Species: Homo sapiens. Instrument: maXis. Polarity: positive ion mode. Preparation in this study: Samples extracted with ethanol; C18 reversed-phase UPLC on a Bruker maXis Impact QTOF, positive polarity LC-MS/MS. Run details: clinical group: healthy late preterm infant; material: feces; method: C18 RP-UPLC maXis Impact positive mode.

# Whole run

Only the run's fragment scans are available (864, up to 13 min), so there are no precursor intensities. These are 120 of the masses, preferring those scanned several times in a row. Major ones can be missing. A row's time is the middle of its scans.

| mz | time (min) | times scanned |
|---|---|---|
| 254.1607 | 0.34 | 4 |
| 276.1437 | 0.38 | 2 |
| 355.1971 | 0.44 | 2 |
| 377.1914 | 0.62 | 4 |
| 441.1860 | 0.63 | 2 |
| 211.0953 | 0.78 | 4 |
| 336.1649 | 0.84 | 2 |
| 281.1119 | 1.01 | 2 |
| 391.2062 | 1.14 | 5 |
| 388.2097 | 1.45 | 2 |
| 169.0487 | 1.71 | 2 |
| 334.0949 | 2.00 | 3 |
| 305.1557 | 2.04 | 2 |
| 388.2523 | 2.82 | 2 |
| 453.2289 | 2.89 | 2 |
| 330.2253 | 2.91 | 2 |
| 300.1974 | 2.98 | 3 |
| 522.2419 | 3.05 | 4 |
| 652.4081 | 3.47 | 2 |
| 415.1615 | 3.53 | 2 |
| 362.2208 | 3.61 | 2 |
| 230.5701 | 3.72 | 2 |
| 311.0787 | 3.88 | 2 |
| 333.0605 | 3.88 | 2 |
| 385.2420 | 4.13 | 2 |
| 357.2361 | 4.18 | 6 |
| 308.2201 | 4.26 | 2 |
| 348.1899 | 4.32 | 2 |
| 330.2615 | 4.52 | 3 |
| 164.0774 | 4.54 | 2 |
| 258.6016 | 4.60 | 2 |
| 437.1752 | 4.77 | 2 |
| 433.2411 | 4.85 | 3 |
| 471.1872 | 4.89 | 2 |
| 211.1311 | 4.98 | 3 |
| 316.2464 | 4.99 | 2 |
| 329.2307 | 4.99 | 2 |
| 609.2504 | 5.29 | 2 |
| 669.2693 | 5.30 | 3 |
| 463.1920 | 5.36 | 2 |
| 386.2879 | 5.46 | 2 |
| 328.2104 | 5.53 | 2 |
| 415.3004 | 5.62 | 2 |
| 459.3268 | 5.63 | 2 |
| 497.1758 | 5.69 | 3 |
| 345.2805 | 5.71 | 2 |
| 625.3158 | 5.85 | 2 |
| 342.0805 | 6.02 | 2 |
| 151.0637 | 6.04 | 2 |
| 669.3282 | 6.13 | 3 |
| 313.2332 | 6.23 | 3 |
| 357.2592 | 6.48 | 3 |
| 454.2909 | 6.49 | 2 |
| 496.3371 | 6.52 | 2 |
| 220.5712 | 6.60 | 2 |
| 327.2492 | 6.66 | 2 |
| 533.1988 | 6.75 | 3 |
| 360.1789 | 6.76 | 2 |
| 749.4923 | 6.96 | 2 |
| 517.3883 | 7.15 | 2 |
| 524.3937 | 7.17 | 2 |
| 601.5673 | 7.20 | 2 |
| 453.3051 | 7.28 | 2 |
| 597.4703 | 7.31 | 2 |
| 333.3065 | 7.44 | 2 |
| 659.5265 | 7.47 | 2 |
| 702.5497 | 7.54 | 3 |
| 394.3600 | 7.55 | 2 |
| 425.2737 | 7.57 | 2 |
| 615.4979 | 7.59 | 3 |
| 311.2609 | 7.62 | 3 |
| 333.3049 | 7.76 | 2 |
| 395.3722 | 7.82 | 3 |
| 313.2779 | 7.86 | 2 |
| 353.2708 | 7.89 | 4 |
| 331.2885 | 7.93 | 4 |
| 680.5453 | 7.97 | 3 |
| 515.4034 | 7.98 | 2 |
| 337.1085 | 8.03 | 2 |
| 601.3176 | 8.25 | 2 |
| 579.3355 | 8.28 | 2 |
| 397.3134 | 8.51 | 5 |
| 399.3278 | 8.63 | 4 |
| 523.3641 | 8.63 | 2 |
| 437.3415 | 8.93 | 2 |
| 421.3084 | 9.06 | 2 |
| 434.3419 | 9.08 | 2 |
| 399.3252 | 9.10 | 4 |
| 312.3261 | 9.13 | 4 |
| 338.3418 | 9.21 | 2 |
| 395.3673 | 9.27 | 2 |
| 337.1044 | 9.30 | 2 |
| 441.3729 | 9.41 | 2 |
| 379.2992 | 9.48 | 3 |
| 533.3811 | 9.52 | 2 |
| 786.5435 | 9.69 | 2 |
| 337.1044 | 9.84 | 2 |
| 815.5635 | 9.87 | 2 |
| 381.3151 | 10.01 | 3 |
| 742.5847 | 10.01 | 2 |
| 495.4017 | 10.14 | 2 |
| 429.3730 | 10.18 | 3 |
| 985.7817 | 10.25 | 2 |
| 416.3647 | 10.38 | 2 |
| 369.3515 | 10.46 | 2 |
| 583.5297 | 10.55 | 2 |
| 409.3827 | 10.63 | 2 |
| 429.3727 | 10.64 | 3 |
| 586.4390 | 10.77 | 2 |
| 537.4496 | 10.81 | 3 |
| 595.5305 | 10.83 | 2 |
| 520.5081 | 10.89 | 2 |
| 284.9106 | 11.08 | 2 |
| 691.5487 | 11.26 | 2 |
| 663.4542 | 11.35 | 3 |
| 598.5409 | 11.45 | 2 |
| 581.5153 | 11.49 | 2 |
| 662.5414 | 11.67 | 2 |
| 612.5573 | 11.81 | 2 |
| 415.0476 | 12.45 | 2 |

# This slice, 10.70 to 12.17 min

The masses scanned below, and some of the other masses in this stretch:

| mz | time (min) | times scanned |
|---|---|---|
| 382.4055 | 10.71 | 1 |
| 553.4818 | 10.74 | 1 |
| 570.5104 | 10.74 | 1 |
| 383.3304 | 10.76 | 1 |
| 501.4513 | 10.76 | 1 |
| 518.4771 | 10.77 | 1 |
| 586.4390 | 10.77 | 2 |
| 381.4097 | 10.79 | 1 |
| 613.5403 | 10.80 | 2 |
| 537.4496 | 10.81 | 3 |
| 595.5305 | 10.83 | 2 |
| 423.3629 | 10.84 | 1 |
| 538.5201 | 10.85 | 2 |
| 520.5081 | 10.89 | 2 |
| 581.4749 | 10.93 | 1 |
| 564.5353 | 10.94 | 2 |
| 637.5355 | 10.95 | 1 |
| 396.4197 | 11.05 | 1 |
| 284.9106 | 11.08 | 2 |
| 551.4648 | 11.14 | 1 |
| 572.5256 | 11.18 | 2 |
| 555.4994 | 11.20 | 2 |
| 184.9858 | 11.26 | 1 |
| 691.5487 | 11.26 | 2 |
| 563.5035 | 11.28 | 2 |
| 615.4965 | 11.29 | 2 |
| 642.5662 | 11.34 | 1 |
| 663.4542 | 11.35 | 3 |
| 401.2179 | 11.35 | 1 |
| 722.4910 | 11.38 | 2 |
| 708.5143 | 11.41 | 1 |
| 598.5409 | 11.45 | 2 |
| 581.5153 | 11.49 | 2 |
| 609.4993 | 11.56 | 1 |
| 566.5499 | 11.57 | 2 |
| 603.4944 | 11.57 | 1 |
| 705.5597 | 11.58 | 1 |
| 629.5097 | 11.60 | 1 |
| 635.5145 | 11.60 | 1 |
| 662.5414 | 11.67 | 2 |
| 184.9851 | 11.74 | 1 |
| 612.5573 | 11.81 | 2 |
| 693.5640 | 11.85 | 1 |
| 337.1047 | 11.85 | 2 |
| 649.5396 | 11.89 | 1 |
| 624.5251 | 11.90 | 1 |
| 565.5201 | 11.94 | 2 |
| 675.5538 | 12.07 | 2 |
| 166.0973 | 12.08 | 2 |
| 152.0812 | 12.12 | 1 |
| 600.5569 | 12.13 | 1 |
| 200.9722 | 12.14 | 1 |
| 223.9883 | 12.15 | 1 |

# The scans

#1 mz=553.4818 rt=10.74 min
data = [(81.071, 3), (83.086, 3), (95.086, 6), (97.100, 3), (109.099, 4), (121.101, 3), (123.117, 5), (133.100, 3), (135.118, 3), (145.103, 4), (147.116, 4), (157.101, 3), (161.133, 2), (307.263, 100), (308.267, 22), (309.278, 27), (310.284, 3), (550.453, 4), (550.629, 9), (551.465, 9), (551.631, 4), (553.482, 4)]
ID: Candidate ion formulas, none certain: C34H65O5+ 0.65. The first would be C34H64O5 as [M+H]+. If C34H65O5+: fragment formulas: 309.278 C20H37O2+, 307.263 C20H35O2+, 123.117 C9H15+, 109.099 C8H13+, 95.086 C7H11+.

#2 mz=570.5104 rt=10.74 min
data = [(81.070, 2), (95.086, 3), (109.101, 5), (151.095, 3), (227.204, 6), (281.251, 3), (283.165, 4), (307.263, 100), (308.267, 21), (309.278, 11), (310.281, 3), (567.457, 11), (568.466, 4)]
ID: Candidate ion formulas, none certain: C34H68NO5+ 0.36.

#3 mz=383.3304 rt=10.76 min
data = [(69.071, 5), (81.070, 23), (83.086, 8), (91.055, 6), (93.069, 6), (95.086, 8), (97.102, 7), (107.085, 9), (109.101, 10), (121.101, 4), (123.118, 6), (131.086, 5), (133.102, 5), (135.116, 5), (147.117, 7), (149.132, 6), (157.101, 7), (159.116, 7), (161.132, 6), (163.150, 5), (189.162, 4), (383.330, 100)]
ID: Best ion formula, uncertain: C27H43O+. A better scan would help confirm this. Confidence 0.80.
Peak assignments: 383.330 = C27H43O+ precursor; 189.162 = C14H21+; 161.132 = C12H17+; 159.116 = C12H15+; 157.101 = C12H13+; 149.132 = C11H17+; 147.117 = C11H15+; 135.116 = C10H15+; 133.102 = C10H13+; 131.086 = C10H11+; 123.118 = C9H15+; 121.101 = C9H13+; 109.101 = C8H13+; 107.085 = C8H11+; 97.102 = C7H13+; 95.086 = C7H11+; 93.069 = C7H9+; 91.055 = C7H7+; 83.086 = C6H11+; 81.070 = C6H9+; 69.071 = C5H9+

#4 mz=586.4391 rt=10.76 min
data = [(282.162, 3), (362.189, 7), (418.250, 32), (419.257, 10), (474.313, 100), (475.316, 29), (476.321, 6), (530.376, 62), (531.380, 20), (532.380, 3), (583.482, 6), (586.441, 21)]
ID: Ion C36H61NO3P+, likely [M+H]+ of C36H60NO3P; structure open. Confidence 0.82. Likely class: Benzene and substituted derivatives.
Ranked candidates for C36H60NO3P [M+H]+: CCCCN(CCCC)P(=O)(Oc1ccc(C(C)(C)C)cc1C(C)(C)C)Oc1ccc(C(C)(C)C)cc1C(C)(C)C (in silico) (0.11); CC(C)(C)c1cc(C(C)(C)C)c(OP(N)(=O)Oc2c(C(C)(C)C)cc(C(C)(C)C)cc2C(C)(C)C)c(C(C)(C)C)c1 (in silico) (0.03); something else (0.86)
Peak assignments: 586.441 = C36H61NO3P+ precursor; 530.376 = C32H53NO3P+; 474.313 = C28H45NO3P+; 418.250 = C24H37NO3P+; 362.189 = C20H29NO3P+

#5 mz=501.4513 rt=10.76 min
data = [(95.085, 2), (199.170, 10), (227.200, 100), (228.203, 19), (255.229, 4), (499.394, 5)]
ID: Ion formula C30H61O5+; adduct and structure open. This ion alone may not settle the call. Confidence 0.93.
Peak assignments: 255.229 = C16H31O2+; 227.200 = C14H27O2+; 199.170 = C12H23O2+

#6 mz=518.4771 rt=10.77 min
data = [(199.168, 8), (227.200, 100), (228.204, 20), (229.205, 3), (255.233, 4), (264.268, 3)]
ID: Ion C30H64NO5+, likely [M+NH4]+ of C30H60O5; structure open. Confidence 0.95. Likely class: Fatty Acyls.
Ranked candidates for C30H60O5 [M+NH4]+: 2-[2-(2-dodecoxyethoxy)ethoxy]ethyl dodecanoate, CCCCCCCCCCCCOCCOCCOCCOC(=O)CCCCCCCCCCC (0.45); 2-[2-(2-tetradecoxyethoxy)ethoxy]ethyl decanoate, CCCCCCCCCCCCCCOCCOCCOCCOC(=O)CCCCCCCCC (0.06); CCCCCCCCCCCCCCCCCCCCCCCC(=O)OCCOCCOCCO (in silico) (0.05); something else (0.44)
Peak assignments: 227.200 = C14H27O2+; 199.168 = C12H23O2+

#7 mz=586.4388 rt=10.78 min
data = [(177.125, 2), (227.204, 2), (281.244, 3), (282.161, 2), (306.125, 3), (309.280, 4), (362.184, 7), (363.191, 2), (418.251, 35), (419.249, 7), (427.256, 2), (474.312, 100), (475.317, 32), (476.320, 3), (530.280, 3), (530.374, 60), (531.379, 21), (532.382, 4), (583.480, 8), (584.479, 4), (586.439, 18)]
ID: Ion C36H61NO3P+, likely [M+H]+ of C36H60NO3P; structure open. Confidence 0.81. Likely class: Benzene and substituted derivatives.
Ranked candidates for C36H60NO3P [M+H]+: CCCCN(CCCC)P(=O)(Oc1ccc(C(C)(C)C)cc1C(C)(C)C)Oc1ccc(C(C)(C)C)cc1C(C)(C)C (in silico) (0.11); CC(C)(C)c1cc(C(C)(C)C)c(OP(N)(=O)Oc2c(C(C)(C)C)cc(C(C)(C)C)cc2C(C)(C)C)c(C(C)(C)C)c1 (in silico) (0.03); something else (0.86)
Peak assignments: 586.439 = C36H61NO3P+ precursor; 530.374 = C32H53NO3P+; 474.312 = C28H45NO3P+; 418.251 = C24H37NO3P+; 362.184 = C20H29NO3P+

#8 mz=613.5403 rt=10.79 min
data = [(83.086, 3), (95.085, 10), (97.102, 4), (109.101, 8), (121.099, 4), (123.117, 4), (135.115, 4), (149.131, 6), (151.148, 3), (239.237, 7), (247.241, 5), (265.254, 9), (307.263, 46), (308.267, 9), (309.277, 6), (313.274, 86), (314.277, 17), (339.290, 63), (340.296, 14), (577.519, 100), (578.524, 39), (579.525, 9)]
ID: Tentatively CCCCCCCCCCCCCCCC(=O)OC(CCCCCCCCCCC)CCCCCC(=O)OCC(O)CO or a related isomer (C37H72O6, [M+H]+). Confidence 0.52.
Peak assignments: 577.519 = C37H69O4+; 339.290 = C21H39O3+; 313.274 = C19H37O3+; 309.277 = C20H37O2+; 307.263 = C20H35O2+; 265.254 = C18H33O+; 247.241 = C18H31+; 239.237 = C16H31O+; 149.131 = C11H17+; 135.115 = C10H15+; 121.099 = C9H13+; 109.101 = C8H13+; 95.085 = C7H11+

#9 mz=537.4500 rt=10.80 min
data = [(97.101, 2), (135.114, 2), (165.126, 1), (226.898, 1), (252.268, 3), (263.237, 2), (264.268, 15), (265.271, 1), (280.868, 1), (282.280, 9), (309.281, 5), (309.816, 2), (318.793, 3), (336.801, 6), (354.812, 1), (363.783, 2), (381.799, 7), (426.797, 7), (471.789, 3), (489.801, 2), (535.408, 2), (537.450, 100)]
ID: Best ion formula, uncertain: C31H62NaO5+. This ion alone may not settle the call.

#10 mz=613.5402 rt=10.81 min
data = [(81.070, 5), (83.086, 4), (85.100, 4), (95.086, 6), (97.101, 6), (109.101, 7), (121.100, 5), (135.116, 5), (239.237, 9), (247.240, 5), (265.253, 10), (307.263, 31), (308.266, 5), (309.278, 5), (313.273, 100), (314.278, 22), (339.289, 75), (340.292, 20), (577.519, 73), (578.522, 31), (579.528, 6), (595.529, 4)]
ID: Tentatively CCCCCCCCCCCCCCCC(=O)OC(CCCCCCCCCCC)CCCCCC(=O)OCC(O)CO or a related isomer (C37H72O6, [M+H]+). Confidence 0.52.
Peak assignments: 595.529 = C37H71O5+; 577.519 = C37H69O4+; 339.289 = C21H39O3+; 313.273 = C19H37O3+; 309.278 = C20H37O2+; 307.263 = C20H35O2+; 265.253 = C18H33O+; 247.240 = C18H31+; 239.237 = C16H31O+; 135.116 = C10H15+; 121.100 = C9H13+; 109.101 = C8H13+; 97.101 = C7H13+; 95.086 = C7H11+; 83.086 = C6H11+; 81.070 = C6H9+

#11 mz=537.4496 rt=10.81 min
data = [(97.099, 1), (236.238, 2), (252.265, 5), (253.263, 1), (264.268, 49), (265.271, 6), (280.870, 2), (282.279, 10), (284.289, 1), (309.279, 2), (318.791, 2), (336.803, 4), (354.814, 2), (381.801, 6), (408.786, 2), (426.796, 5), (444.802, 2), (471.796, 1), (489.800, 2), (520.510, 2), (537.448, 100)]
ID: Best ion formula, uncertain: C31H62NaO5+. This ion alone may not settle the call.

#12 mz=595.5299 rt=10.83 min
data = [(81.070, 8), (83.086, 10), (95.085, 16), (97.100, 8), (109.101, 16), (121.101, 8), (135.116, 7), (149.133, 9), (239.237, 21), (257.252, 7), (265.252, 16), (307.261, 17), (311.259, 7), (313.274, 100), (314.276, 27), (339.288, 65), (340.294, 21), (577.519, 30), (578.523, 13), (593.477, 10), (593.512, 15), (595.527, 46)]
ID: Elutes with scan 8, and the two masses fit one molecule, C37H72O6, as [M+H]+ there and [M+H-H2O]+ here. So this ion is probably C37H71O5+.
Peak assignments: 595.527 = C37H71O5+ precursor; 577.519 = C37H69O4+; 339.288 = C21H39O3+; 313.274 = C19H37O3+; 311.259 = C19H35O3+; 307.261 = C20H35O2+; 265.252 = C18H33O+; 239.237 = C16H31O+; 149.133 = C11H17+; 135.116 = C10H15+; 121.101 = C9H13+; 109.101 = C8H13+; 97.100 = C7H13+; 95.085 = C7H11+; 83.086 = C6H11+; 81.070 = C6H9+

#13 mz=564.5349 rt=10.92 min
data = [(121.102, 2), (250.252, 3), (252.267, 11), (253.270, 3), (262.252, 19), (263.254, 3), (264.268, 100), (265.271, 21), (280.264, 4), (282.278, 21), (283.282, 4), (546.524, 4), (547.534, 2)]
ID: [M+H]+ of Cer 18:1;O2/18:1, C36H69NO3 (rule-based lipid annotation).
Peak assignments: 282.278 = C18H36NO+; 264.268 = C18H34N+; 262.252 = C18H32N+; 252.267 = C17H34N+

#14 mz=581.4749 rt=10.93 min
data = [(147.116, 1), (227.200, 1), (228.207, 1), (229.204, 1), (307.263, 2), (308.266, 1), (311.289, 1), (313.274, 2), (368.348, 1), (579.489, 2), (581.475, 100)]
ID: Best ion formula, uncertain: C35H65O6+. Confidence 0.66.
Ranked candidates for C35H64O6 [M+H]+: CCCCCC=CCC=CCCCCCCCC(=O)OCCOCCOCCOCCC(=O)CCCCCCCC (0.11); something else (0.89)
Peak assignments: 581.475 = C35H65O6+ precursor; 313.274 = C19H37O3+; 307.263 = C20H35O2+; 227.200 = C14H27O2+; 147.116 = C11H15+

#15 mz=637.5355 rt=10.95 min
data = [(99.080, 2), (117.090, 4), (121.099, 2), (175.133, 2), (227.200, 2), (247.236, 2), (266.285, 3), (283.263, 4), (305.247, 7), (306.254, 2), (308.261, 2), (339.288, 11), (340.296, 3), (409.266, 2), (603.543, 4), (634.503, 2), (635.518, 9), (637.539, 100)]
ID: Best ion formula, uncertain: C39H73O6+. Confidence 0.56.
Ranked candidates for C39H72O6 [M+H]+: CCCCCCCCC1OC1CCCCCCCC(=O)OCC(C)OC(=O)CCCCCCCC1OC1CCCCCCCC (0.13); CCCCCCC(O)CC=CCCCCCCCC(=O)OCCCOC(=O)CCCCCCCC=CCC(O)CCCCCC (0.07); CCCCCCC(O)CC=CCCCCCCCC(=O)OCC(C)OC(=O)CCCCCCCC=CCC(O)CCCCCC (0.06); something else (0.74)
Peak assignments: 637.539 = C39H73O6+ precursor; 339.288 = C21H39O3+; 305.247 = C20H33O2+; 283.263 = C18H35O2+; 227.200 = C14H27O2+; 175.133 = C9H19O3+; 121.099 = C9H13+; 117.090 = C6H13O2+; 99.080 = C6H11O+

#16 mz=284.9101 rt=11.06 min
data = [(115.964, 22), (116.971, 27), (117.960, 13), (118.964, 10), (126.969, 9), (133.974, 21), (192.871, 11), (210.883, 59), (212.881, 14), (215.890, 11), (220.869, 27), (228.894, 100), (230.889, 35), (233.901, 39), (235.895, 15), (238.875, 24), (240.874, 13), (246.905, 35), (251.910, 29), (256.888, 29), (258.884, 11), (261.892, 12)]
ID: Likely inorganic or metal-containing ion. Confidence 0.80.

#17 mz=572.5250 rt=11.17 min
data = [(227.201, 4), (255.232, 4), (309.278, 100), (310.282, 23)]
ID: Candidate ion formulas, none certain: C34H70NO5+ 0.74. The first would be C34H66O5 as [M+NH4]+. If C34H70NO5+: fragment formulas: 309.278 C20H37O2+, 255.232 C16H31O2+.

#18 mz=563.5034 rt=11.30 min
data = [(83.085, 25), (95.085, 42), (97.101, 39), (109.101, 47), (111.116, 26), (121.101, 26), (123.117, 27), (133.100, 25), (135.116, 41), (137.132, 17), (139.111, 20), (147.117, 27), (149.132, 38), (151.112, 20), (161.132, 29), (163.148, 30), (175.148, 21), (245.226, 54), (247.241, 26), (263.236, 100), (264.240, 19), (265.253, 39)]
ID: Ion formula C36H67O4+; adduct and structure open. Confidence 1.00. Likely class: Fatty Acyls.
Peak assignments: 265.253 = C18H33O+; 263.236 = C18H31O+; 247.241 = C18H31+; 245.226 = C18H29+; 175.148 = C13H19+; 163.148 = C12H19+; 161.132 = C12H17+; 151.112 = C10H15O+; 149.132 = C11H17+; 147.117 = C11H15+; 139.111 = C9H15O+; 137.132 = C10H17+; 135.116 = C10H15+; 133.100 = C10H13+; 123.117 = C9H15+; 121.101 = C9H13+; 111.116 = C8H15+; 109.101 = C8H13+; 97.101 = C7H13+; 95.085 = C7H11+; 83.085 = C6H11+

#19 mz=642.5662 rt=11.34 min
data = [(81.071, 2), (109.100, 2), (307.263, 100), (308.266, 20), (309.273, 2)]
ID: Best ion formula, uncertain: C38H76NO6+. Confidence 0.73.
Ranked candidates for C38H72O6 [M+NH4]+: CCCCCC=CCC=CCCCCCCCC(=O)OCCOCCOCCOCCOCCCCCCCCCCCC (in silico) (0.10); something else (0.90)
Peak assignments: 307.263 = C20H35O2+

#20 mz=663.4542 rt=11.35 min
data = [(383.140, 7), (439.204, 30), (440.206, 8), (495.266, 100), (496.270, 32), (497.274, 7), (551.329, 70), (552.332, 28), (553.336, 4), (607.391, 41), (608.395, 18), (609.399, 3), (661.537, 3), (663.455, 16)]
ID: [M+H]+ of Tris(2,4-di-tert-butylphenyl)phosphate (C42H63O4P); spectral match. c1(C(C)(C)C)cc(C(C)(C)C)ccc1OP(=O)(Oc1ccc(C(C)(C)C)cc1C(C)(C)C)Oc1ccc(C(C)(C)C)cc1C(C)(C)C. (Organic phosphoric acids and derivatives).
Peak assignments: 663.455 = C42H64O4P+ precursor; 607.391 = C38H56O4P+; 551.329 = C34H48O4P+; 495.266 = C30H40O4P+; 439.204 = C26H32O4P+; 383.140 = C22H24O4P+

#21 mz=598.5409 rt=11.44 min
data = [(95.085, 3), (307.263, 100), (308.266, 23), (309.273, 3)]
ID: Ion C36H72NO5+, likely [M+NH4]+ of C36H68O5; structure open. Confidence 0.84.
Ranked candidates for C36H68O5 [M+NH4]+: CCCCCC=CCC=CCCCCCCCC(=O)OCCOCCOCCOCCCCCCCCCCCC (in silico) (0.14); something else (0.86)
Peak assignments: 307.263 = C20H35O2+

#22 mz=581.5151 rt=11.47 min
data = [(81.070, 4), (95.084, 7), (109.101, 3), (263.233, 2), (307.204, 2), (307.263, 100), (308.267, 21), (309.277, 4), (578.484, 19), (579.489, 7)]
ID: Appears at about the same time as scan 21, and together they fit one molecule, C36H68O5, as [M+NH4]+ there and [M+H]+ here. So this ion is probably C36H69O5+.
Peak assignments: 309.277 = C20H37O2+; 307.263 = C20H35O2+; 95.084 = C7H11+; 81.070 = C6H9+

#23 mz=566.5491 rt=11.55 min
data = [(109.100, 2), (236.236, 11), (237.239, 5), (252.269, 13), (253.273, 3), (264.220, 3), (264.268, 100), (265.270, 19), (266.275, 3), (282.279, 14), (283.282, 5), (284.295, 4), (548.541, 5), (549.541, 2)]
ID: ceramide; Cer 18:1;O2/18:0; C36H71NO3; [M+H]+.
Peak assignments: 548.541 = C36H70NO2+; 284.295 = C18H38NO+; 282.279 = C18H36NO+; 264.268 = C18H34N+; 252.269 = C17H34N+; 236.236 = C16H30N+

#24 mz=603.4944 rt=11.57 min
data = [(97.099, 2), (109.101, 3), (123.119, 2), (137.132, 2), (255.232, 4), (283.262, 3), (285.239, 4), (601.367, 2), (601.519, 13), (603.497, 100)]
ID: Best ion formula, uncertain: C36H68NaO5+. This ion alone may not settle the call. Confidence 0.76.
Peak assignments: 603.497 = C36H68NaO5+ precursor; 285.239 = C17H33O3+; 283.262 = C18H35O2+; 255.232 = C16H31O2+; 137.132 = C10H17+; 109.101 = C8H13+; 97.099 = C7H13+

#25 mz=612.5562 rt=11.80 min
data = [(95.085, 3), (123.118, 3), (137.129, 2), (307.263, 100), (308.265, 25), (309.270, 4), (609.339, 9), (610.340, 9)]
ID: Ion C37H74NO5+, likely [M+NH4]+ of C37H70O5; structure open. Confidence 0.84. Likely class: Fatty Acyls.
Ranked candidates for C37H70O5 [M+NH4]+: CCCCCC=CCC=CCCCCCCCC(=O)OCCOCCOCCOCCCCCCCCCCCCC (in silico) (0.18); something else (0.82)
Peak assignments: 307.263 = C20H35O2+

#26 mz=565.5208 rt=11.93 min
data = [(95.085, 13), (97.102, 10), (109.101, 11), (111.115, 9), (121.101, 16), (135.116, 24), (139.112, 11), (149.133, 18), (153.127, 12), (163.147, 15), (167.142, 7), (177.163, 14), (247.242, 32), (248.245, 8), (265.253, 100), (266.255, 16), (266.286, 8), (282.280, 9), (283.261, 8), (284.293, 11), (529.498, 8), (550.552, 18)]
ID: Ion formula C36H69O4+; adduct and structure open. Confidence 0.96. Likely class: Fatty Acyls. A better scan would help confirm this.
Peak assignments: 529.498 = C36H65O2+; 283.261 = C18H35O2+; 265.253 = C18H33O+; 247.242 = C18H31+; 177.163 = C13H21+; 167.142 = C11H19O+; 163.147 = C12H19+; 153.127 = C10H17O+; 149.133 = C11H17+; 139.112 = C9H15O+; 135.116 = C10H15+; 121.101 = C9H13+; 111.115 = C8H15+; 109.101 = C8H13+; 97.102 = C7H13+; 95.085 = C7H11+

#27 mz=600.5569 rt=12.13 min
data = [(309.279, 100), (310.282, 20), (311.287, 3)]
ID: Best ion formula, uncertain: C36H74NO5+. Confidence 0.73.
Peak assignments: 309.279 = C20H37O2+

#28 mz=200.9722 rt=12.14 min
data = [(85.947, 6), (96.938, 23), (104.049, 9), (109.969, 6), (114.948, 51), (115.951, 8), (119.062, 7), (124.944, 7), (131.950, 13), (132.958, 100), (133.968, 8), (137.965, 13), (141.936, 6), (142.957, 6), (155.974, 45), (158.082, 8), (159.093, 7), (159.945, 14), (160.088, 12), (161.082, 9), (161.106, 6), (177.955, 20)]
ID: Likely inorganic or metal-containing ion. Confidence 0.80.

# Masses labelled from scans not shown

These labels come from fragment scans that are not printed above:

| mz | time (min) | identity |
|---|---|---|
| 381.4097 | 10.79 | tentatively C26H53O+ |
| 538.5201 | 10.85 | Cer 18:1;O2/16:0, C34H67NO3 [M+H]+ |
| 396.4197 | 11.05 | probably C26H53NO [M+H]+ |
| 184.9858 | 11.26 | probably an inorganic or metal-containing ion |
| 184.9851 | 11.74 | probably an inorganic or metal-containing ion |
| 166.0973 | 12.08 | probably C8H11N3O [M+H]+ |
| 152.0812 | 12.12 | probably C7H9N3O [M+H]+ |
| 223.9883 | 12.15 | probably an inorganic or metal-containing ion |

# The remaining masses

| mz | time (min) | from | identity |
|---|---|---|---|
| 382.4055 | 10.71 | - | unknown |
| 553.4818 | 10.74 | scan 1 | unknown |
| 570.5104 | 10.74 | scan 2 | unknown |
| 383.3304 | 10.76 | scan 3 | tentatively C27H43O+ |
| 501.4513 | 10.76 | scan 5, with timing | probably [M+H]+ of the molecule that gives 518.4771 (C30H60O5) |
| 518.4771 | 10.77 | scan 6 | probably C30H60O5 [M+NH4]+ |
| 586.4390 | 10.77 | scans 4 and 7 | probably C36H60NO3P [M+H]+ |
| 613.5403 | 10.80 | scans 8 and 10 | tentatively CCCCCCCCCCCCCCCC(=O)OC(CCCCCCCCCCC)CCCCCC(=O)OCC(O)CO or an isomer, C37H72O6 [M+H]+ |
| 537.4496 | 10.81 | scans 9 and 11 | tentatively C31H62NaO5+ |
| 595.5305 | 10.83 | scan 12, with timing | probably [M+H-H2O]+ of the molecule that gives 613.5403 (C37H72O6) |
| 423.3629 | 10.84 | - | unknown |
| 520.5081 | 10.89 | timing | probably [M+H-H2O]+ of the molecule that gives 538.5201 (Cer 18:1;O2/16:0) |
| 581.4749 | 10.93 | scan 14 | tentatively C35H65O6+ |
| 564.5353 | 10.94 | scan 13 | Cer 18:1;O2/18:1, C36H69NO3 [M+H]+ |
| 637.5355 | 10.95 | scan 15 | tentatively C39H73O6+ |
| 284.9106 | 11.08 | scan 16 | probably an inorganic or metal-containing ion |
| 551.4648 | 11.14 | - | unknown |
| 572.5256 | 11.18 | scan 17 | unknown |
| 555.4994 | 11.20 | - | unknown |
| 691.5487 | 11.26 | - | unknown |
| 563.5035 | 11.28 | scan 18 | C36H67O4+ |
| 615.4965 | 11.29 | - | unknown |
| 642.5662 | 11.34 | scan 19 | tentatively C38H76NO6+ |
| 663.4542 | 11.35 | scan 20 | putatively Tris(2,4-di-tert-butylphenyl)phosphate, C42H63O4P [M+H]+, usually a lab contaminant |
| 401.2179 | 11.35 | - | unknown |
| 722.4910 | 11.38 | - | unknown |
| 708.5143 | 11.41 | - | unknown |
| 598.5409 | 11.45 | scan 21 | probably C36H68O5 [M+NH4]+ |
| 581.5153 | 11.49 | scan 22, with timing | probably [M+H]+ of the molecule that gives 598.5409 (C36H68O5) |
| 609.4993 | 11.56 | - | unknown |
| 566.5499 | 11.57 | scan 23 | Cer 18:1;O2/18:0, C36H71NO3 [M+H]+ |
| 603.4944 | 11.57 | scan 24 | tentatively C36H68NaO5+ |
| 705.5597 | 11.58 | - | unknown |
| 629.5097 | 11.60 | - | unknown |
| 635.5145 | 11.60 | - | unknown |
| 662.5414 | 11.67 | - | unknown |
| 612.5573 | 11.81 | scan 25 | probably C37H70O5 [M+NH4]+ |
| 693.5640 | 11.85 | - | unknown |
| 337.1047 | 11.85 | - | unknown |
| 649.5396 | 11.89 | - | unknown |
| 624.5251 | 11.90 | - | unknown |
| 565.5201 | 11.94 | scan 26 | probably C36H69O4+ |
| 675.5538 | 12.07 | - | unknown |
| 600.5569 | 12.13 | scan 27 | tentatively C36H74NO5+ |
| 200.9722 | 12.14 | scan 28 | probably an inorganic or metal-containing ion |

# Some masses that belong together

- At 10.77 min, 2 masses probably come from one molecule, C30H60O5: 518.4771 [M+NH4]+ and 501.4513 [M+H]+.
- At 10.80 min, 2 masses probably come from one molecule, tentatively CCCCCCCCCCCCCCCC(=O)OC(CCCCCCCCCCC)CCCCCC(=O)OCC(O)CO or an isomer (C37H72O6): 613.5403 [M+H]+ and 595.5305 [M+H-H2O]+.
- At 10.85 min, 2 masses probably come from one molecule, Cer 18:1;O2/16:0 (C34H67NO3): 538.5201 [M+H]+ and 520.5081 [M+H-H2O]+.
- At 11.45 min, 2 masses probably come from one molecule, C36H68O5: 598.5409 [M+NH4]+ and 581.5153 [M+H]+.